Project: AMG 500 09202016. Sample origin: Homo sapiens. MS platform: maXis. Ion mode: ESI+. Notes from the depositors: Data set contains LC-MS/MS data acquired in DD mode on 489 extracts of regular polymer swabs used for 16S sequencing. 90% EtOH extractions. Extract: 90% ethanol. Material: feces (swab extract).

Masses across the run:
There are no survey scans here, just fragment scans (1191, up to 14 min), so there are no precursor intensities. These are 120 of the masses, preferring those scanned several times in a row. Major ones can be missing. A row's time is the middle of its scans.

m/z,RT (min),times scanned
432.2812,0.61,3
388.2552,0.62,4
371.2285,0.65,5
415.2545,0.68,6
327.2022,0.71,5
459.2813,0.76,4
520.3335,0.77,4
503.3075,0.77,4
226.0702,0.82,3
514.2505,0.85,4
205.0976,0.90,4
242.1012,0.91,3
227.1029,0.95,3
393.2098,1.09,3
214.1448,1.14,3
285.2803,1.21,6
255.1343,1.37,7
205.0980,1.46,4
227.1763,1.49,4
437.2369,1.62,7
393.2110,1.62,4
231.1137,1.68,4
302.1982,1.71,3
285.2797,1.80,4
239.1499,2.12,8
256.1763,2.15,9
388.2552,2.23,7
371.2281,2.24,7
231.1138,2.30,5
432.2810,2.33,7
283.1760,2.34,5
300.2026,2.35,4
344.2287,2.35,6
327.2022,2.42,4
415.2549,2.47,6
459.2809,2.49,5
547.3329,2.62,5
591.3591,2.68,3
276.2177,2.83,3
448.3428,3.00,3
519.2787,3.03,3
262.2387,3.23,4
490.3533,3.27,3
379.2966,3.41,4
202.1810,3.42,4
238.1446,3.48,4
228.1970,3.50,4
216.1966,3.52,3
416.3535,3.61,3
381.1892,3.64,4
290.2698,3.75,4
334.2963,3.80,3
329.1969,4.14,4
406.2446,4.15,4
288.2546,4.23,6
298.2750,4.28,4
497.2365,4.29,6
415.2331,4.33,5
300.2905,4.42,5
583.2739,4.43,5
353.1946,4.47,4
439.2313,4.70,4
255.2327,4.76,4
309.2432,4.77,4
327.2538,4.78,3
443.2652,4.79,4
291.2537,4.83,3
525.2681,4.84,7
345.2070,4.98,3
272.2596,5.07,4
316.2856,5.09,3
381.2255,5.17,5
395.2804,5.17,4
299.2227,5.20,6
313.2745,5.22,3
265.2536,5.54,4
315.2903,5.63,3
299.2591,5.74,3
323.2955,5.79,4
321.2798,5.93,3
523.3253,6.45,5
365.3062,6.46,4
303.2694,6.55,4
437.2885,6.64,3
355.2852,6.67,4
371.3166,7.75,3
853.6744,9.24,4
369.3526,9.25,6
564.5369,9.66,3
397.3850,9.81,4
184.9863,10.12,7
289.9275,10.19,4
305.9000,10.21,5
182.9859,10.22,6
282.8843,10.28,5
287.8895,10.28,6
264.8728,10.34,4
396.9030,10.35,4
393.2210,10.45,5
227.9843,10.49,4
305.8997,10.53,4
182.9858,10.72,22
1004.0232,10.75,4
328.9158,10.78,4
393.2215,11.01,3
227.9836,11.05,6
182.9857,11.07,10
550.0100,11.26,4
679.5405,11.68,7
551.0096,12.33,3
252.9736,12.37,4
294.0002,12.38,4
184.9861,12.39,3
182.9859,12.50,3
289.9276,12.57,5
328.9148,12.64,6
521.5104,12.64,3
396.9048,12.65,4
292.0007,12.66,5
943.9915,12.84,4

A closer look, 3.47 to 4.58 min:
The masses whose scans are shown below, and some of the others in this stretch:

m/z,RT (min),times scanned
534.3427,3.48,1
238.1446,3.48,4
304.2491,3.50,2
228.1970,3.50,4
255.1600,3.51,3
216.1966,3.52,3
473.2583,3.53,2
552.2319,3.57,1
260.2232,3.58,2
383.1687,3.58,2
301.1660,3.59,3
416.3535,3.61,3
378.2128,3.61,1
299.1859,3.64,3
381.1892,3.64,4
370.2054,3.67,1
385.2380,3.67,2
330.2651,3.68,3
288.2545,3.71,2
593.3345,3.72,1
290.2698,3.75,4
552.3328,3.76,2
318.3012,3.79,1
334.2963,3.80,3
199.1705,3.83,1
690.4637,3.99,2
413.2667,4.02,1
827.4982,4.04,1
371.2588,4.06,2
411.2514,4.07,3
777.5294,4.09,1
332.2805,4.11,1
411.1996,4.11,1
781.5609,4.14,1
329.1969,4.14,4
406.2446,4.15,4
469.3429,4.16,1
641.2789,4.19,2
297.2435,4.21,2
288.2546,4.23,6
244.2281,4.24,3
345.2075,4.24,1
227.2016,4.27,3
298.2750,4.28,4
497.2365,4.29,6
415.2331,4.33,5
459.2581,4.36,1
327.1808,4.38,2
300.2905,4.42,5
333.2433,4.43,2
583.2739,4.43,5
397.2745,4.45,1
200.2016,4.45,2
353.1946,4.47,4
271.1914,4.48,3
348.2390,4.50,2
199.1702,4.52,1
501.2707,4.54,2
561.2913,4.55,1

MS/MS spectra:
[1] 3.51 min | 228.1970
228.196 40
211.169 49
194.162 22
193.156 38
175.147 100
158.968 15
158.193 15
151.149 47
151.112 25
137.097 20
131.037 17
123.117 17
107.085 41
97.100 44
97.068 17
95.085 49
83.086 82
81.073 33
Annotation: Ion formula C13H26NO2+; adduct and structure open.
Peak assignments: 83.086 C6H11+; 95.085 C7H11+; 97.100 C7H13+; 107.085 C8H11+; 123.117 C9H15+; 151.112 C10H15O+; 151.149 C11H19+ (loss of C2H7NO2); 175.147 C13H19+ (loss of 2 H2O + NH3); 211.169 C13H23O2+ (loss of NH3); 228.196 C13H26NO2+ precursor

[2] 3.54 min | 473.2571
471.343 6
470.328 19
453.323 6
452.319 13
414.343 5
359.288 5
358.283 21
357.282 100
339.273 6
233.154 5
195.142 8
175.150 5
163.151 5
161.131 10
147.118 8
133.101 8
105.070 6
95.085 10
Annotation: Ion C24H41O7S+, likely [M+H]+ of C24H40O7S; structure open. Class: Steroids and steroid derivatives.
Peak assignments: 95.085 C7H11+; 105.070 C8H9+; 133.101 C10H13+; 147.118 C11H15+; 233.154 C15H21O2+; 339.273 C21H39OS+; 357.282 C21H41O2S+

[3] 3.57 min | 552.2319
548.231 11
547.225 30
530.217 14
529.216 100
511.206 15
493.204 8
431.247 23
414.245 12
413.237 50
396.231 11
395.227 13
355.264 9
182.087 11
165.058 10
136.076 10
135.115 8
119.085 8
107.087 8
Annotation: Small ions: 136.076 C8H10NO+, 119.085 C9H11+.

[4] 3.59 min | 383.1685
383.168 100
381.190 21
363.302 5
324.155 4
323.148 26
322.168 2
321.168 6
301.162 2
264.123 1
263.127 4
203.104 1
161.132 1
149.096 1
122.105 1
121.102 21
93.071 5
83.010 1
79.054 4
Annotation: Ion C17H28NaO8+, likely [M+Na]+ of C17H28O8; structure open. Class: Carboxylic acids and derivatives.
Structure candidates for C17H28O8 [M+Na]+, most likely first: 4,6,8-triacetyloxynonan-2-yl acetate, CC(=O)OC(C)CC(CC(CC(C)OC(C)=O)OC(C)=O)OC(C)=O 0.25; [5-acetyloxy-3,3-bis(2-acetyloxyethyl)pentyl] acetate, CC(=O)OCCC(CCOC(C)=O)(CCOC(C)=O)CCOC(C)=O 0.23; [(2R,3R,4R,5S)-3,4,5-triacetyloxynonan-2-yl] acetate, CCCCC(OC(C)=O)C(OC(C)=O)C(OC(C)=O)C(C)OC(C)=O 0.08; none of these 0.44
Peak assignments: 79.054 C6H7+; 83.010 C2H4NaO2+; 93.071 C7H9+; 121.102 C9H13+; 263.127 C13H20NaO4+; 301.162 C13H26NaO6+ (loss of C4H2O2); 321.168 C16H26NaO5+ (loss of CH2O3); 323.148 C15H24NaO6+ (loss of C2H4O2); 383.168 C17H28NaO8+ precursor

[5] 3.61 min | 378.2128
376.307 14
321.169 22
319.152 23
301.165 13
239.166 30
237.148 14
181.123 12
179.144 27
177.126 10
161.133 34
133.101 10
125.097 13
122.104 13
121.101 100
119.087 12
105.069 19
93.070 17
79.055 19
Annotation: Comes out with scan 4, and the two masses fit one molecule, C17H28O8, as [M+Na]+ there and [M+NH4]+ here. That would make the ion C17H32NO8+.
Structure candidates for C17H28O8 [M+NH4]+, most likely first: [5-acetyloxy-3,3-bis(2-acetyloxyethyl)pentyl] acetate, CC(=O)OCCC(CCOC(C)=O)(CCOC(C)=O)CCOC(C)=O 0.14; 4,6,8-triacetyloxynonan-2-yl acetate, CC(=O)OC(C)CC(CC(CC(C)OC(C)=O)OC(C)=O)OC(C)=O 0.11; [(2R,3R,4R,5S)-3,4,5-triacetyloxynonan-2-yl] acetate, CCCCC(OC(C)=O)C(OC(C)=O)C(OC(C)=O)C(C)OC(C)=O 0.06; CC(=O)OCC(CCCCCC(COC(C)=O)OC(C)=O)OC(C)=O (in silico) 0.03; none of these 0.66
Peak assignments: 79.055 C6H7+; 93.070 C7H9+; 121.101 C9H13+; 125.097 C8H13O+; 133.101 C10H13+; 161.133 C12H17+; 179.144 C12H19O+; 181.123 C11H17O2+; 237.148 C14H21O3+; 301.165 C15H25O6+ (loss of C2H7NO2)

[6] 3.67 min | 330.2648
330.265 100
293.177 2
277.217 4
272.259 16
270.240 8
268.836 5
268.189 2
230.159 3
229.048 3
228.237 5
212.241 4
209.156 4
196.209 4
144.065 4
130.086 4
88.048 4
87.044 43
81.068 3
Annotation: Ion formula C18H36NO4+; adduct and structure open.
Peak assignments: 87.044 C4H7O2+; 130.086 C6H12NO2+; 144.065 C6H10NO3+; 272.259 C16H34NO2+ (loss of C2H2O2); 277.217 C18H29O2+ (loss of 2 H2O + NH3); 330.265 C18H36NO4+ precursor

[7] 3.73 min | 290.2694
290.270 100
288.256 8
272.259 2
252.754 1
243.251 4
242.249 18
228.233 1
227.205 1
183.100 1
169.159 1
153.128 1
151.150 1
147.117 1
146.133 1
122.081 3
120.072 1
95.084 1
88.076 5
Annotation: Ion formula C16H36NO3+; adduct and structure open.
Peak assignments: 88.076 C4H10NO+; 122.081 C4H12NO3+; 147.117 C11H15+; 153.128 C10H17O+; 228.233 C14H30NO+ (loss of C2H6O2); 242.249 C15H32NO+ (loss of CH4O2); 272.259 C16H34NO2+ (loss of H2O); 290.270 C16H36NO3+ precursor

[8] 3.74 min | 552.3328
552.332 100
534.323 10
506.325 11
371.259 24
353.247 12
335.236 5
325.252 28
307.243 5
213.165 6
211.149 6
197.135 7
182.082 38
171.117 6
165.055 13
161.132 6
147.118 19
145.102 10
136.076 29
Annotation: Level 3: related to the [M+H-2H2O]+ ion of Tyr-aMCA, CC(CCC(=O)NC(Cc1ccc(O)cc1)C(=O)O)C1CCC2C3C(O)C(O)C4CC(O)CCC4(C)C3CCC12C, with +O (+15.9949 Da). Ion formula C33H46NO6+. Treat the relationship as a lead only.
Peak assignments: 136.076 C8H10NO+; 145.102 C11H13+; 147.118 C11H15+; 161.132 C12H17+; 165.055 C9H9O3+; 182.082 C9H12NO3+; 211.149 C16H19+; 325.252 C23H33O+; 335.236 C24H31O+; 353.247 C24H33O2+; 371.259 C24H35O3+; 506.325 C32H44NO4+ (loss of CH2O2); 534.323 C33H44NO5+ (loss of H2O); 552.332 C33H46NO6+ precursor

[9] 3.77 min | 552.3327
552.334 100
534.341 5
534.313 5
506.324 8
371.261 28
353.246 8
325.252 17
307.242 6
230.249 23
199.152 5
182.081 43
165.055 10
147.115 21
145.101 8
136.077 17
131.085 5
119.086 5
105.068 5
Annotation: Ion C33H46NO6+, likely [M+H]+ of C33H45NO6; structure open. Class: Steroids and steroid derivatives.
Structure candidates for C33H45NO6 [M+H]+, most likely first: CC(CCC(=O)NC(Cc1ccc(O)cc1)C(=O)O)C1CCC2C3CCC4CC(=O)CCC4(C)C3CC(=O)C12C (in silico) 0.18; none of these 0.82
Peak assignments: 119.086 C9H11+; 131.085 C10H11+; 136.077 C8H10NO+; 145.101 C11H13+; 165.055 C9H9O3+; 182.081 C9H12NO3+; 230.249 C14H32NO+; 307.242 C23H31+; 325.252 C23H33O+; 353.246 C24H33O2+; 371.261 C27H33N+•; 552.334 C33H46NO6+ precursor

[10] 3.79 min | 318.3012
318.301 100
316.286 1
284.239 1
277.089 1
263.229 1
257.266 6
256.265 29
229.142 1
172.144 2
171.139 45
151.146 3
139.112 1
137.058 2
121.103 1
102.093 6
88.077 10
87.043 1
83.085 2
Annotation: Ion formula C18H40NO3+; adduct and structure open.
Peak assignments: 83.085 C6H11+; 88.077 C4H10NO+; 171.139 C10H19O2+; 318.301 C18H40NO3+ precursor

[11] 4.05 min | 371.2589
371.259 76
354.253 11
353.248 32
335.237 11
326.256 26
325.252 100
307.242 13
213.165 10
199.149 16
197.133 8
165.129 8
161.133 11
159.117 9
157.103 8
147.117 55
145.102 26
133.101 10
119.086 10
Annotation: Ion formula C24H35O3+; adduct and structure open. Class: Steroids and steroid derivatives.
Peak assignments: 119.086 C9H11+; 133.101 C10H13+; 145.102 C11H13+; 147.117 C11H15+; 159.117 C12H15+; 161.133 C12H17+; 197.133 C15H17+; 213.165 C16H21+; 307.242 C23H31+ (loss of CH2O2 + H2O); 325.252 C23H33O+ (loss of CH2O2); 335.237 C24H31O+ (loss of 2 H2O); 353.248 C24H33O2+ (loss of H2O); 371.259 C24H35O3+ precursor

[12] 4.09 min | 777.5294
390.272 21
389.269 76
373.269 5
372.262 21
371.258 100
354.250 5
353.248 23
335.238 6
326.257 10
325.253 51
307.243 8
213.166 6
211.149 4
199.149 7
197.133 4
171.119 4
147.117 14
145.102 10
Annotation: Ion formula C48H73O8+; adduct and structure open. Class: Steroids and steroid derivatives.
Peak assignments: 145.102 C11H13+; 147.117 C11H15+; 199.149 C15H19+; 307.243 C23H31+; 325.253 C23H33O+; 335.238 C24H31O+; 353.248 C24H33O2+; 371.258 C24H35O3+; 389.269 C24H37O4+

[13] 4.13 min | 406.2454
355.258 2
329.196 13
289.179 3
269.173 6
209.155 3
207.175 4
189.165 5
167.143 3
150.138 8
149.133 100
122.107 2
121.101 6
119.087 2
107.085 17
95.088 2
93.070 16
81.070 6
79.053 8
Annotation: Ion C19H36NO8+, likely [M+NH4]+ of C19H32O8; structure open. Class: Carboxylic acids and derivatives.
Peak assignments: 81.070 C6H9+; 93.070 C7H9+; 107.085 C8H11+; 121.101 C9H13+; 149.133 C11H17+; 189.165 C14H21+; 329.196 C17H29O6+ (loss of C2H7NO2)

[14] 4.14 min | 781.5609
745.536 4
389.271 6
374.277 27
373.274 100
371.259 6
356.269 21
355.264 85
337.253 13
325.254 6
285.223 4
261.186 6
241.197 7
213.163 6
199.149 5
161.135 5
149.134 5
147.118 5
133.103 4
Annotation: Ion formula C48H77O8+; adduct and structure open. Class: Steroids and steroid derivatives.
Peak assignments: 147.118 C11H15+; 149.134 C11H17+; 199.149 C15H19+; 213.163 C16H21+; 261.186 C17H25O2+; 325.254 C23H33O+; 337.253 C24H33O+; 355.264 C24H35O2+; 371.259 C24H35O3+; 373.274 C24H37O3+

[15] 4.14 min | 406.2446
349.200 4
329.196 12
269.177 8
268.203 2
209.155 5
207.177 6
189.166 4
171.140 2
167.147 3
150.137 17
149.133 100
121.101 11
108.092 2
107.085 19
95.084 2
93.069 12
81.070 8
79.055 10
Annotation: Ion C19H36NO8+, likely [M+NH4]+ of C19H32O8; structure open. Class: Carboxylic acids and derivatives.
Peak assignments: 79.055 C6H7+; 81.070 C6H9+; 107.085 C8H11+; 121.101 C9H13+; 149.133 C11H17+; 329.196 C17H29O6+ (loss of C2H7NO2)

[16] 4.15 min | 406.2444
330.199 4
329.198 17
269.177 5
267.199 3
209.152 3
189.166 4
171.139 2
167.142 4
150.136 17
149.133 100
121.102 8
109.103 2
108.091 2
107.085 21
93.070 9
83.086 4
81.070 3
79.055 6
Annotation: Ion C19H36NO8+, likely [M+NH4]+ of C19H32O8; structure open. Class: Carboxylic acids and derivatives.
Peak assignments: 79.055 C6H7+; 83.086 C6H11+; 93.070 C7H9+; 107.085 C8H11+; 121.102 C9H13+; 149.133 C11H17+; 167.142 C11H19O+; 329.198 C17H29O6+ (loss of C2H7NO2)

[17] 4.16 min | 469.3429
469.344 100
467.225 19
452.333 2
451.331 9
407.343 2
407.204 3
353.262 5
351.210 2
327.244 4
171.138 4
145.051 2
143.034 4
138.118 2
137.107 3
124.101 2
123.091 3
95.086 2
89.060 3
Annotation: Precursor loses H2O to 451.331. Small ions: 171.138 C10H19O2+, 137.107 C8H13N2+, 123.091 C7H11N2+, 95.086 C7H11+, 89.060 C4H9O2+. Possible markers: 89.060 (polyethylene glycol unit).

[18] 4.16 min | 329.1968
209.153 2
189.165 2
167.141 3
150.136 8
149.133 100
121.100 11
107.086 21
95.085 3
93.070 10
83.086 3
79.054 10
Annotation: Ion C17H29O6+, likely [M+H]+ of C17H28O6; structure open. Class: Carboxylic acids and derivatives.
Peak assignments: 79.054 C6H7+; 93.070 C7H9+; 107.086 C8H11+; 149.133 C11H17+

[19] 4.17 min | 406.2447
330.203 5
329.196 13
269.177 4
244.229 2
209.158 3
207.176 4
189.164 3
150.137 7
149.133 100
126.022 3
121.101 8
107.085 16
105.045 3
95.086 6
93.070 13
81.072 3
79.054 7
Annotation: Ion C19H36NO8+, likely [M+NH4]+ of C19H32O8; structure open. Class: Carboxylic acids and derivatives.
Peak assignments: 79.054 C6H7+; 93.070 C7H9+; 95.086 C7H11+; 107.085 C8H11+; 121.101 C9H13+; 149.133 C11H17+; 329.196 C17H29O6+ (loss of C2H7NO2)

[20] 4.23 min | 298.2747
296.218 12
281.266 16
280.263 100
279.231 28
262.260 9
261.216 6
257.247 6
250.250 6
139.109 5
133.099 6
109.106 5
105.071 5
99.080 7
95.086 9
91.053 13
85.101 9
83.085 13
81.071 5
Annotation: Ion formula C18H36NO2+; adduct and structure open.
Peak assignments: 81.071 C6H9+; 83.085 C6H11+; 85.101 C6H13+; 91.053 C7H7+; 95.086 C7H11+; 99.080 C6H11O+; 257.247 C16H33O2+ (loss of C2H3N); 280.263 C18H34NO+ (loss of H2O)

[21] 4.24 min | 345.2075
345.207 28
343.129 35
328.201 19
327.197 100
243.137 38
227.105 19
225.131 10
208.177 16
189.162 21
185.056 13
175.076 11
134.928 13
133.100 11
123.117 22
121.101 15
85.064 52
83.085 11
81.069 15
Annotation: Ion formula C21H29O4+; adduct and structure open.
Structure candidates for C21H28O4 [M+H]+, most likely first: 21-hydroxypregn-4-ene-3,11,20-trione, CC12CCC(=O)C=C1CCC1C2C(=O)CC2(C)C(C(=O)CO)CCC12 0.25; none of these 0.75
Peak assignments: 83.085 C6H11+; 85.064 C5H9O+; 121.101 C9H13+; 123.117 C9H15+; 175.076 C11H11O2+; 243.137 C16H19O2+; 327.197 C21H27O3+ (loss of H2O); 345.207 C21H29O4+ precursor

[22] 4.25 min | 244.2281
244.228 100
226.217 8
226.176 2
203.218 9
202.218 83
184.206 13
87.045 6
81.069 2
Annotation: Ion C14H30NO2+, likely [M+H]+ of C14H29NO2; structure open. Class: Carboxylic acids and derivatives.
Structure candidates for C14H29NO2 [M+H]+, most likely first: CCCCCCCCCCN(CCO)C(C)=O (in silico) 0.21; none of these 0.79
Peak assignments: 87.045 C4H7O2+; 184.206 C12H26N+ (loss of C2H4O2); 202.218 C12H28NO+ (loss of C2H2O); 226.217 C14H28NO+ (loss of H2O); 244.228 C14H30NO2+ precursor

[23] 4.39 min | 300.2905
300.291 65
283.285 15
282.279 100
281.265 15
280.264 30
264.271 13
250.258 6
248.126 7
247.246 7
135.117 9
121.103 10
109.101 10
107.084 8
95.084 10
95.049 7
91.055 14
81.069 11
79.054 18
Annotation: Ion formula C18H38NO2+; adduct and structure open.
Peak assignments: 79.054 C6H7+; 91.055 C7H7+; 95.049 C6H7O+; 109.101 C8H13+; 135.117 C10H15+; 282.279 C18H36NO+ (loss of H2O); 300.291 C18H38NO2+ precursor

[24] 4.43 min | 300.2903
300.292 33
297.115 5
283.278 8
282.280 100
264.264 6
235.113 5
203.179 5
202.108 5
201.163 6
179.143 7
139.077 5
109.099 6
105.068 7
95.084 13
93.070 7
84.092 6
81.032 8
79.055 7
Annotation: Ion formula C18H38NO2+; adduct and structure open.
Peak assignments: 79.055 C6H7+; 93.070 C7H9+; 282.280 C18H36NO+ (loss of H2O); 300.292 C18H38NO2+ precursor

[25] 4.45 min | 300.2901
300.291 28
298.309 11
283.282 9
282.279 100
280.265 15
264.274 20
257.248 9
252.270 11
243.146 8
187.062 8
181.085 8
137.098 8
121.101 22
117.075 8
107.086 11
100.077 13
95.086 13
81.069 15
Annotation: Ion formula C18H38NO2+; adduct and structure open.
Peak assignments: 81.069 C6H9+; 95.086 C7H11+; 100.077 C5H10NO+; 107.086 C8H11+; 121.101 C9H13+; 257.248 C16H33O2+ (loss of C2H5N); 282.279 C18H36NO+ (loss of H2O); 300.291 C18H38NO2+ precursor

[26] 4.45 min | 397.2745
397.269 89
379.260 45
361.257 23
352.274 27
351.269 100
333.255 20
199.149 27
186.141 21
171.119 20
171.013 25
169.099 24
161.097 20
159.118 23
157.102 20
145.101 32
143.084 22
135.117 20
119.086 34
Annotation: Precursor loses CH2O2 to 351.269. Small ions: 159.118 C12H15+, 145.101 C11H13+, 135.117 C10H15+, 119.086 C9H11+.

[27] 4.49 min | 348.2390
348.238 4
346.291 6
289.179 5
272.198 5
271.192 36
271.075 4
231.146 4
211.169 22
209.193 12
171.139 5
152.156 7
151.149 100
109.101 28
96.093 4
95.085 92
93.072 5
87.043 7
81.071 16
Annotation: Ion C17H34NO6+, likely [M+NH4]+ of C17H30O6; structure open.
Structure candidates for C17H30O6 [M+NH4]+, most likely first: (3,7-diacetyloxy-2,8-dimethylnonan-5-yl) acetate, CC(=O)OC(CC(OC(C)=O)C(C)C)CC(OC(C)=O)C(C)C 0.11; 2,2-bis(acetyloxymethyl)nonyl acetate, CCCCCCCC(COC(C)=O)(COC(C)=O)COC(C)=O 0.04; none of these 0.85
Peak assignments: 95.085 C7H11+; 109.101 C8H13+; 151.149 C11H19+; 171.139 C10H19O2+; 211.169 C13H23O2+; 271.192 C15H27O4+ (loss of C2H7NO2); 348.238 C17H34NO6+ precursor

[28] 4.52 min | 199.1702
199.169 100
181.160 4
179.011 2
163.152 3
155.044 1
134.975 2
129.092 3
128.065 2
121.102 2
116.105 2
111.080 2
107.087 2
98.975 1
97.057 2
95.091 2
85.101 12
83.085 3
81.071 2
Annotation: Ion C12H23O2+, likely [M+H]+ of C12H22O2; structure open.

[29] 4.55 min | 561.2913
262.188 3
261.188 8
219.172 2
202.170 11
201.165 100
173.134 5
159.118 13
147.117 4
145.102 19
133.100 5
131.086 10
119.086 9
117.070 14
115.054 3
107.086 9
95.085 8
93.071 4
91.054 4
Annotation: Small ions: 173.134 C13H17+, 131.086 C10H11+, 119.086 C9H11+, 117.070 C9H9+, 95.085 C7H11+.

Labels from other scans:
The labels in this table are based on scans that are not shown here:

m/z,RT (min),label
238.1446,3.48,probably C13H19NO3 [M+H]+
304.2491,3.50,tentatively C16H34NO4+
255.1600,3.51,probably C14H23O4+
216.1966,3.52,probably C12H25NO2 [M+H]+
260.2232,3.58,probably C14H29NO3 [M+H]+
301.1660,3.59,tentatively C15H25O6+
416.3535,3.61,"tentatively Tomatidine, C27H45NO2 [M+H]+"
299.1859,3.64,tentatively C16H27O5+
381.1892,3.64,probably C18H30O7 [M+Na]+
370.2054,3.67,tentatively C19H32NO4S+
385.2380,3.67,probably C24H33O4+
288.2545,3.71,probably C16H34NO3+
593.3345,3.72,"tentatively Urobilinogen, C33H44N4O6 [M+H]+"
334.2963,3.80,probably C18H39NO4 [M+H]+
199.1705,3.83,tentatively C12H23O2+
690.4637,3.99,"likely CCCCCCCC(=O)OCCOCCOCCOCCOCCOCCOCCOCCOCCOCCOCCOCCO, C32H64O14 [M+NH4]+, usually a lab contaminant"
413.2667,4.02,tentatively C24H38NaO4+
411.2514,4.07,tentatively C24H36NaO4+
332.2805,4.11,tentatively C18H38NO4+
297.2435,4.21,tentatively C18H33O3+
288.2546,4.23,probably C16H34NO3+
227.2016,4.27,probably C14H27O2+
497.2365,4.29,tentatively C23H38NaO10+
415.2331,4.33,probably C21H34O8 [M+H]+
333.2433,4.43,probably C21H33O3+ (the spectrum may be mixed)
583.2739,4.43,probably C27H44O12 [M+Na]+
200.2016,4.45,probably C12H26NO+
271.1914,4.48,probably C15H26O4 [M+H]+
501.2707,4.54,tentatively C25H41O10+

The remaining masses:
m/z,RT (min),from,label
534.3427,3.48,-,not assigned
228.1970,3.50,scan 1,C13H26NO2+
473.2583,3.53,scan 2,probably C24H40O7S [M+H]+
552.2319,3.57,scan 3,not assigned
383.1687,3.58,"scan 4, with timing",probably [M+Na]+ of the molecule that gives 378.2128 (C17H28O8)
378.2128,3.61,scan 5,probably C17H28O8 [M+NH4]+
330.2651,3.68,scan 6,C18H36NO4+
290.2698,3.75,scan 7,C16H36NO3+
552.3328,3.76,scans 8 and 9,probably C33H45NO6 [M+H]+
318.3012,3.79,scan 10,C18H40NO3+
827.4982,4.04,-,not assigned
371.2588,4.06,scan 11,C24H35O3+
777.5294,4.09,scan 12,C48H73O8+
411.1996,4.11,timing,probably [M+Na]+ of the molecule that gives 406.2446 (C19H32O8)
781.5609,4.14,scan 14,C48H77O8+
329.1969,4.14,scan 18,probably C17H28O6 [M+H]+
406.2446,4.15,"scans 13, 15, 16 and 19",probably C19H32O8 [M+NH4]+
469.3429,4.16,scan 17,not assigned
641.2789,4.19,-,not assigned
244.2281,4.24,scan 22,probably C14H29NO2 [M+H]+
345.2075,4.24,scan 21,C21H29O4+
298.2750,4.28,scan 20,C18H36NO2+
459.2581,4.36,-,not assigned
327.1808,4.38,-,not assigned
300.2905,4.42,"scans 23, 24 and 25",C18H38NO2+
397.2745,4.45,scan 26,not assigned
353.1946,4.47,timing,probably [M+Na]+ of the molecule that gives 348.2390 (C17H30O6)
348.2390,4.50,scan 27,probably C17H30O6 [M+NH4]+
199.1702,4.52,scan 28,probably C12H22O2 [M+H]+
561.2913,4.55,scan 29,not assigned

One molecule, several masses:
- At 3.61 min, 2 masses probably come from one molecule, C17H28O8: 378.2128 [M+NH4]+ and 383.1687 [M+Na]+.
- At 4.15 min, 2 masses probably come from one molecule, C19H32O8: 406.2446 [M+NH4]+ and 411.1996 [M+Na]+.
- At 4.50 min, 2 masses probably come from one molecule, C17H30O6: 348.2390 [M+NH4]+ and 353.1946 [M+Na]+.